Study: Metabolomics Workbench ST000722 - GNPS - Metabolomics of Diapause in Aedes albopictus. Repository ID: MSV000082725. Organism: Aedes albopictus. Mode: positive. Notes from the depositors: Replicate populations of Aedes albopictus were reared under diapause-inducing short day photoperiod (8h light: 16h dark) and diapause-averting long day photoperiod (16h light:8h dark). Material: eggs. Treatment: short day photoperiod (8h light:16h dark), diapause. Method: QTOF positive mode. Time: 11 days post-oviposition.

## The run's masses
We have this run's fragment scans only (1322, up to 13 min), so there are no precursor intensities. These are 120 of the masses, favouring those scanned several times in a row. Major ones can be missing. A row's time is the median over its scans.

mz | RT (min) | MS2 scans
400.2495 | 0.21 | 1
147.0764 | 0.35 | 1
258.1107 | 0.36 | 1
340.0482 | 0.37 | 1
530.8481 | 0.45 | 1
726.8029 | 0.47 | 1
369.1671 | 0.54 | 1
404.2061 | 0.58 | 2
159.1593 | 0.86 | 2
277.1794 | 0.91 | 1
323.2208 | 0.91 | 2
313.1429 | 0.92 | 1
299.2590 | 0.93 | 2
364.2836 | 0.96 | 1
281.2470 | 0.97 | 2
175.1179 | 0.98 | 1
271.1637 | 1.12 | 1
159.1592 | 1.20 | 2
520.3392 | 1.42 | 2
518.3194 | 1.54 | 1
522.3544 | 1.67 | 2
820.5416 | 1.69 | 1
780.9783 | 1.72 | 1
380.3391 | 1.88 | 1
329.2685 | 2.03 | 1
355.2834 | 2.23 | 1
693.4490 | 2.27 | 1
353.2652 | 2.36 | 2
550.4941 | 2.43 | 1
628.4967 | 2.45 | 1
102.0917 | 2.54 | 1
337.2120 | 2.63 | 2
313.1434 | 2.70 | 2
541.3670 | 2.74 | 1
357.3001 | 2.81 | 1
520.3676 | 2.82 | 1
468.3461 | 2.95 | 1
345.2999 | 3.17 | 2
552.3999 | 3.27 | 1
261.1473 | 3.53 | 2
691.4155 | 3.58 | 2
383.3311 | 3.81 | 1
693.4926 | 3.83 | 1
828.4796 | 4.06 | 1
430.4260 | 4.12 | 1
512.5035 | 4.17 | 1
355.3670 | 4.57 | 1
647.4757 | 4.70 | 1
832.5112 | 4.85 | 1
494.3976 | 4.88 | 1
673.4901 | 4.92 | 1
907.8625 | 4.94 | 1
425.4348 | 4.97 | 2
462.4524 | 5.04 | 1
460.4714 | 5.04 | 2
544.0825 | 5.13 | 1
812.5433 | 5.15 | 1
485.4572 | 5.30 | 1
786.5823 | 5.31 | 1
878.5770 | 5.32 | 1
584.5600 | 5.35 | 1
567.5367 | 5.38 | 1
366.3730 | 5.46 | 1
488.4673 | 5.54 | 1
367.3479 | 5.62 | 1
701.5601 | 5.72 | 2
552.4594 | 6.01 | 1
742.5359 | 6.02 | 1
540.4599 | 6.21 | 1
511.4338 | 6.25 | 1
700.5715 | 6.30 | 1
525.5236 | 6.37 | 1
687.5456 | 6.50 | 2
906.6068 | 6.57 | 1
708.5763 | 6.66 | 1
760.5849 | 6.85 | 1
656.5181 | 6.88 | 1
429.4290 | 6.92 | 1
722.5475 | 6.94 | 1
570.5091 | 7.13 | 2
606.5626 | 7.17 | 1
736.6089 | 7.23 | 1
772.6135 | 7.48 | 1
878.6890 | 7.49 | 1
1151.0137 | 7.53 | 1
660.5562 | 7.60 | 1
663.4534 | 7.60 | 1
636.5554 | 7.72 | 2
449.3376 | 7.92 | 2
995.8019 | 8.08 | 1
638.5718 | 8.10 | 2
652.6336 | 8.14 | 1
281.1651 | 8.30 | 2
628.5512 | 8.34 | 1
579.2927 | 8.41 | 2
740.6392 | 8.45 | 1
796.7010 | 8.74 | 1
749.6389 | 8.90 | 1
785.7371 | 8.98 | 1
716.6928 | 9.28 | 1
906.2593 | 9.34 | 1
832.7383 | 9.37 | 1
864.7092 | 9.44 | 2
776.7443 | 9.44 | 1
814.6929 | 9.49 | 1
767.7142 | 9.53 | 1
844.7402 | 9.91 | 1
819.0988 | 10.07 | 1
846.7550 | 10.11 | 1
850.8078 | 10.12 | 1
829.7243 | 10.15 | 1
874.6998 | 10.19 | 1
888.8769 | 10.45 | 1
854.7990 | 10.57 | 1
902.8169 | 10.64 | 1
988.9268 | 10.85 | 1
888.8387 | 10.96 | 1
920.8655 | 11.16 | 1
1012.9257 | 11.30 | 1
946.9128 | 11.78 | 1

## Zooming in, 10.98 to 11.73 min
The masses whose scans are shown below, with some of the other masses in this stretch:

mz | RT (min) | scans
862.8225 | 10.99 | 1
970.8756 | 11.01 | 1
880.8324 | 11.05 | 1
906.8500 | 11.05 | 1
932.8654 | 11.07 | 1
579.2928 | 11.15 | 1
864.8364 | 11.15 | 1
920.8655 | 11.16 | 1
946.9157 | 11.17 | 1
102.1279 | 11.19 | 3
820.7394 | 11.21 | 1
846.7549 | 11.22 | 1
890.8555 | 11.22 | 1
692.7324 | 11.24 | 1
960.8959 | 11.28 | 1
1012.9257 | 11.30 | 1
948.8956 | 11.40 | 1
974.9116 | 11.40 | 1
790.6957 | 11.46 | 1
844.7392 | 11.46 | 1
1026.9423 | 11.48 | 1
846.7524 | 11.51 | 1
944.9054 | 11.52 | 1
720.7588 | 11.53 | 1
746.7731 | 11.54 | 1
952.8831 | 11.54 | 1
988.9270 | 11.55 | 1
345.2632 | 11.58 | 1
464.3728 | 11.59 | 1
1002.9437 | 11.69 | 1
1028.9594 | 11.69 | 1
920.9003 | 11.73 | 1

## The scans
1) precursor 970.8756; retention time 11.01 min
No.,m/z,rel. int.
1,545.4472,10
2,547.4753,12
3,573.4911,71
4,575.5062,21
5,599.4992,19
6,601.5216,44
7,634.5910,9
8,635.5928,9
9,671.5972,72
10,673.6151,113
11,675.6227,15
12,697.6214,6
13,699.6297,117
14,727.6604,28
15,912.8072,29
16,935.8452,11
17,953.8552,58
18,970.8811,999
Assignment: [M+NH4]+ of TG 59:4, C62H112O6 (rule-based lipid annotation).
Peak formulas, by exact mass:
  m/z 970.8811 C62H116NO6+ (precursor)
  m/z 953.8552 C62H113O6+ (NH3 lost)
  m/z 935.8452 C62H111O5+ (H2O + NH3 lost)
  m/z 912.8072 C59H108O6+•
  m/z 727.6604 C48H87O4+
  m/z 699.6297 C46H83O4+
  m/z 673.6151 C44H81O4+
  m/z 671.5972 C44H79O4+
  m/z 635.5928 C41H79O4+
  m/z 601.5216 C39H69O4+
  m/z 599.4992 C39H67O4+

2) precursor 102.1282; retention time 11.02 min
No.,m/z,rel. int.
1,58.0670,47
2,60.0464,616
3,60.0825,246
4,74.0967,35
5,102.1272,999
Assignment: Best ion formula, uncertain: C6H16N+. May be an in-source fragment.

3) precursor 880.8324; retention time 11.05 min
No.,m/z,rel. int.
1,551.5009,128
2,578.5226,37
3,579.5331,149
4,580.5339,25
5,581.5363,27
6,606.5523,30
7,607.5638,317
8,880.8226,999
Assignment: Lipid: TG 52:0 (C55H106O6, [M+NH4]+).
Peak formulas, by exact mass:
  m/z 880.8226 C55H110NO6+ (precursor)
  m/z 607.5638 C39H75O4+
  m/z 579.5331 C37H71O4+
  m/z 551.5009 C35H67O4+

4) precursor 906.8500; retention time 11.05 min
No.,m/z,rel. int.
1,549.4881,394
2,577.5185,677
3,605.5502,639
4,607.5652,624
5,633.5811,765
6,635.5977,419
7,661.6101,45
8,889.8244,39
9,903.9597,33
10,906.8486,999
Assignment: Lipid: TG 54:1 (C57H108O6, [M+NH4]+). Only the total of carbons and double bonds is known.
Peak formulas, by exact mass:
  m/z 906.8486 C57H112NO6+ (precursor)
  m/z 889.8244 C57H109O6+ (NH3 lost)
  m/z 661.6101 C43H81O4+
  m/z 635.5977 C41H79O4+
  m/z 633.5811 C41H77O4+
  m/z 607.5652 C39H75O4+
  m/z 605.5502 C39H73O4+
  m/z 577.5185 C37H69O4+
  m/z 549.4881 C35H65O4+

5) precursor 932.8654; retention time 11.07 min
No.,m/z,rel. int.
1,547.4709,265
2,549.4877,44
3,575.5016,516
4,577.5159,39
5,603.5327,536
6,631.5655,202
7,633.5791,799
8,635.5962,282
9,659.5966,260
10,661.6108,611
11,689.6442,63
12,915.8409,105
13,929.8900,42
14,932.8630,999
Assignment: Level 3: TG 56:2 | C59H110O6 | [M+NH4]+.
Peak formulas, by exact mass:
  m/z 932.8630 C59H114NO6+ (precursor)
  m/z 915.8409 C59H111O6+ (NH3 lost)
  m/z 689.6442 C45H85O4+
  m/z 661.6108 C43H81O4+
  m/z 659.5966 C43H79O4+
  m/z 635.5962 C41H79O4+
  m/z 633.5791 C41H77O4+
  m/z 631.5655 C41H75O4+
  m/z 603.5327 C39H71O4+
  m/z 577.5159 C37H69O4+
  m/z 575.5016 C37H67O4+
  m/z 549.4877 C35H65O4+
  m/z 547.4709 C35H63O4+

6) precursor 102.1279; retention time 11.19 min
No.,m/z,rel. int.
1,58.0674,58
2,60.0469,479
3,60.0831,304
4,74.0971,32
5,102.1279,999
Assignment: Best ion formula, uncertain: C6H16N+.

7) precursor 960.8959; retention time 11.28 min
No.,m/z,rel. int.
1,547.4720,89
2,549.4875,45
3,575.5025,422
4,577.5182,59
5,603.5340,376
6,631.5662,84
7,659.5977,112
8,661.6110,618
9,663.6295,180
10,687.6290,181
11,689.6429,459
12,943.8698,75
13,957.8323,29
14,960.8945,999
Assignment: Level 3: TG 58:2 | C61H114O6 | [M+NH4]+.
Peak formulas, by exact mass:
  m/z 960.8945 C61H118NO6+ (precursor)
  m/z 943.8698 C61H115O6+ (NH3 lost)
  m/z 689.6429 C45H85O4+
  m/z 687.6290 C45H83O4+
  m/z 663.6295 C43H83O4+
  m/z 661.6110 C43H81O4+
  m/z 659.5977 C43H79O4+
  m/z 631.5662 C41H75O4+
  m/z 603.5340 C39H71O4+
  m/z 577.5182 C37H69O4+
  m/z 575.5025 C37H67O4+
  m/z 549.4875 C35H65O4+
  m/z 547.4720 C35H63O4+

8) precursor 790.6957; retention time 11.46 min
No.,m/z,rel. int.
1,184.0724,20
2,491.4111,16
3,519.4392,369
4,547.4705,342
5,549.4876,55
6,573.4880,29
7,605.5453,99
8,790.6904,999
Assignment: Lipid: TG 46:3 (C49H88O6, [M+NH4]+).
Peak formulas, by exact mass:
  m/z 790.6904 C49H92NO6+ (precursor)
  m/z 573.4880 C37H65O4+
  m/z 549.4876 C35H65O4+
  m/z 547.4705 C35H63O4+
  m/z 519.4392 C33H59O4+
  m/z 491.4111 C31H55O4+

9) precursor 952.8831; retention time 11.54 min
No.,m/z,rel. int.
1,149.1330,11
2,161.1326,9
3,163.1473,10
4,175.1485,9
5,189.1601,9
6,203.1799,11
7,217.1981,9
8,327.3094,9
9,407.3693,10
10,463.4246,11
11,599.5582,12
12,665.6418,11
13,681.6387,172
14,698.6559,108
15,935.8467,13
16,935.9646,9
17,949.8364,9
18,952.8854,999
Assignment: Fragments with one fitting formula: 163.1473 C12H19+, 161.1326 C12H17+, 149.1330 C11H17+. No formula scored well. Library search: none.

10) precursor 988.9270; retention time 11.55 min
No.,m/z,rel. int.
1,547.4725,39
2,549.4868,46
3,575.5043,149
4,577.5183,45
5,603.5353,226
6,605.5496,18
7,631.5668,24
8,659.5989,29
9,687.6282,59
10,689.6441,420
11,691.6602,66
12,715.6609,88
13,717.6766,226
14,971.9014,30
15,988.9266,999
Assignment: triacylglycerol; TG 60:2; C63H118O6; [M+NH4]+. Sum composition; the individual chains are not resolved.
Peak formulas, by exact mass:
  m/z 988.9266 C63H122NO6+ (precursor)
  m/z 971.9014 C63H119O6+ (NH3 lost)
  m/z 717.6766 C47H89O4+
  m/z 715.6609 C47H87O4+
  m/z 691.6602 C45H87O4+
  m/z 689.6441 C45H85O4+
  m/z 687.6282 C45H83O4+
  m/z 659.5989 C43H79O4+
  m/z 631.5668 C41H75O4+
  m/z 605.5496 C39H73O4+
  m/z 603.5353 C39H71O4+
  m/z 577.5183 C37H69O4+
  m/z 575.5043 C37H67O4+
  m/z 549.4868 C35H65O4+
  m/z 547.4725 C35H63O4+

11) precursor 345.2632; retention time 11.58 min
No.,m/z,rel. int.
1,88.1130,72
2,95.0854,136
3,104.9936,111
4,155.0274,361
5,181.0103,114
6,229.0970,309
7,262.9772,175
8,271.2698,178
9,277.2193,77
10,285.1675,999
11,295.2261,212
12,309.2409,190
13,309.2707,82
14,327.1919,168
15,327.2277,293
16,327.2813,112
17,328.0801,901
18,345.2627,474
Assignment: Neutral losses: 2 H2O to 309.2409. Fragments with one fitting formula: 95.0854 C7H11+. No formula scored well. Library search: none.

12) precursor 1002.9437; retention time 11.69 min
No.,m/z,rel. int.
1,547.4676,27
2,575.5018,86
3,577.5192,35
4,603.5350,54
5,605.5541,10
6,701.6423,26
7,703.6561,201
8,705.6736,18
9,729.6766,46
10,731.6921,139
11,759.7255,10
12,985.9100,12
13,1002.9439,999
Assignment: Level 3: TG 61:2 | C64H120O6 | [M+NH4]+.
Peak formulas, by exact mass:
  m/z 1002.9439 C64H124NO6+ (precursor)
  m/z 985.9100 C64H121O6+ (NH3 lost)
  m/z 759.7255 C50H95O4+
  m/z 731.6921 C48H91O4+
  m/z 729.6766 C48H89O4+
  m/z 705.6736 C46H89O4+
  m/z 703.6561 C46H87O4+
  m/z 701.6423 C46H85O4+
  m/z 603.5350 C39H71O4+
  m/z 577.5192 C37H69O4+
  m/z 575.5018 C37H67O4+

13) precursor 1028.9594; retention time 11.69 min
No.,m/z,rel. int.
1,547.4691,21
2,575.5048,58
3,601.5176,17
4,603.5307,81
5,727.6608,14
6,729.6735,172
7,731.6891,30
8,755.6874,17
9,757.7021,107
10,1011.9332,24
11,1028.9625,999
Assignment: Best ion formula, uncertain: C66H126NO6+.
Peak formulas, by exact mass:
  m/z 1028.9625 C66H126NO6+ (precursor)
  m/z 1011.9332 C66H123O6+ (NH3 lost)
  m/z 757.7021 C50H93O4+
  m/z 755.6874 C50H91O4+
  m/z 731.6891 C48H91O4+
  m/z 729.6735 C48H89O4+
  m/z 727.6608 C48H87O4+
  m/z 603.5307 C39H71O4+
  m/z 601.5176 C39H69O4+
  m/z 575.5048 C37H67O4+

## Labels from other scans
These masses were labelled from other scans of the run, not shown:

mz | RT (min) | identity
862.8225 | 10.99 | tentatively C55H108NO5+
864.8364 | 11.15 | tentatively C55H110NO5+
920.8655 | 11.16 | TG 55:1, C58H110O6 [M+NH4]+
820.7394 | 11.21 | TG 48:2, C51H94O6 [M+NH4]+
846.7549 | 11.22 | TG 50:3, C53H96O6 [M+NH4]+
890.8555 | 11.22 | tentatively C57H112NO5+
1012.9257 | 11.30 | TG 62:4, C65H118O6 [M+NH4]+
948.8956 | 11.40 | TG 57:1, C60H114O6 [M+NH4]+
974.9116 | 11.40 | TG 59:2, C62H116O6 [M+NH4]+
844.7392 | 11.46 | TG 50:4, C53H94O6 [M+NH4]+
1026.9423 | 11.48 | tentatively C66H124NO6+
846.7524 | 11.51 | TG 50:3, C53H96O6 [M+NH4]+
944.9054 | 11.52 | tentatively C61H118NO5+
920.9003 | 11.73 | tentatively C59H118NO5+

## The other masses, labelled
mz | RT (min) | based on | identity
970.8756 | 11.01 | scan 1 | TG 59:4, C62H112O6 [M+NH4]+
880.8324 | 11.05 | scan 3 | TG 52:0, C55H106O6 [M+NH4]+
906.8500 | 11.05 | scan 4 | TG 54:1, C57H108O6 [M+NH4]+
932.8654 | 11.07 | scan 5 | TG 56:2, C59H110O6 [M+NH4]+
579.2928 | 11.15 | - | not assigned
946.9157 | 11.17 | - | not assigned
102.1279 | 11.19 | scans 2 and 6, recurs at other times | tentatively C6H16N+ (perhaps background, or a peak's tail)
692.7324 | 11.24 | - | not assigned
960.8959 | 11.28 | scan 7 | TG 58:2, C61H114O6 [M+NH4]+
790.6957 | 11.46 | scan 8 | TG 46:3, C49H88O6 [M+NH4]+
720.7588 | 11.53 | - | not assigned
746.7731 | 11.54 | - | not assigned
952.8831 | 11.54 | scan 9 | not assigned
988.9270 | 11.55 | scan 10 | TG 60:2, C63H118O6 [M+NH4]+
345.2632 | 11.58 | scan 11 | not assigned
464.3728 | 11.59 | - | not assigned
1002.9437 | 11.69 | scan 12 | TG 61:2, C64H120O6 [M+NH4]+
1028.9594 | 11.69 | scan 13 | tentatively C66H126NO6+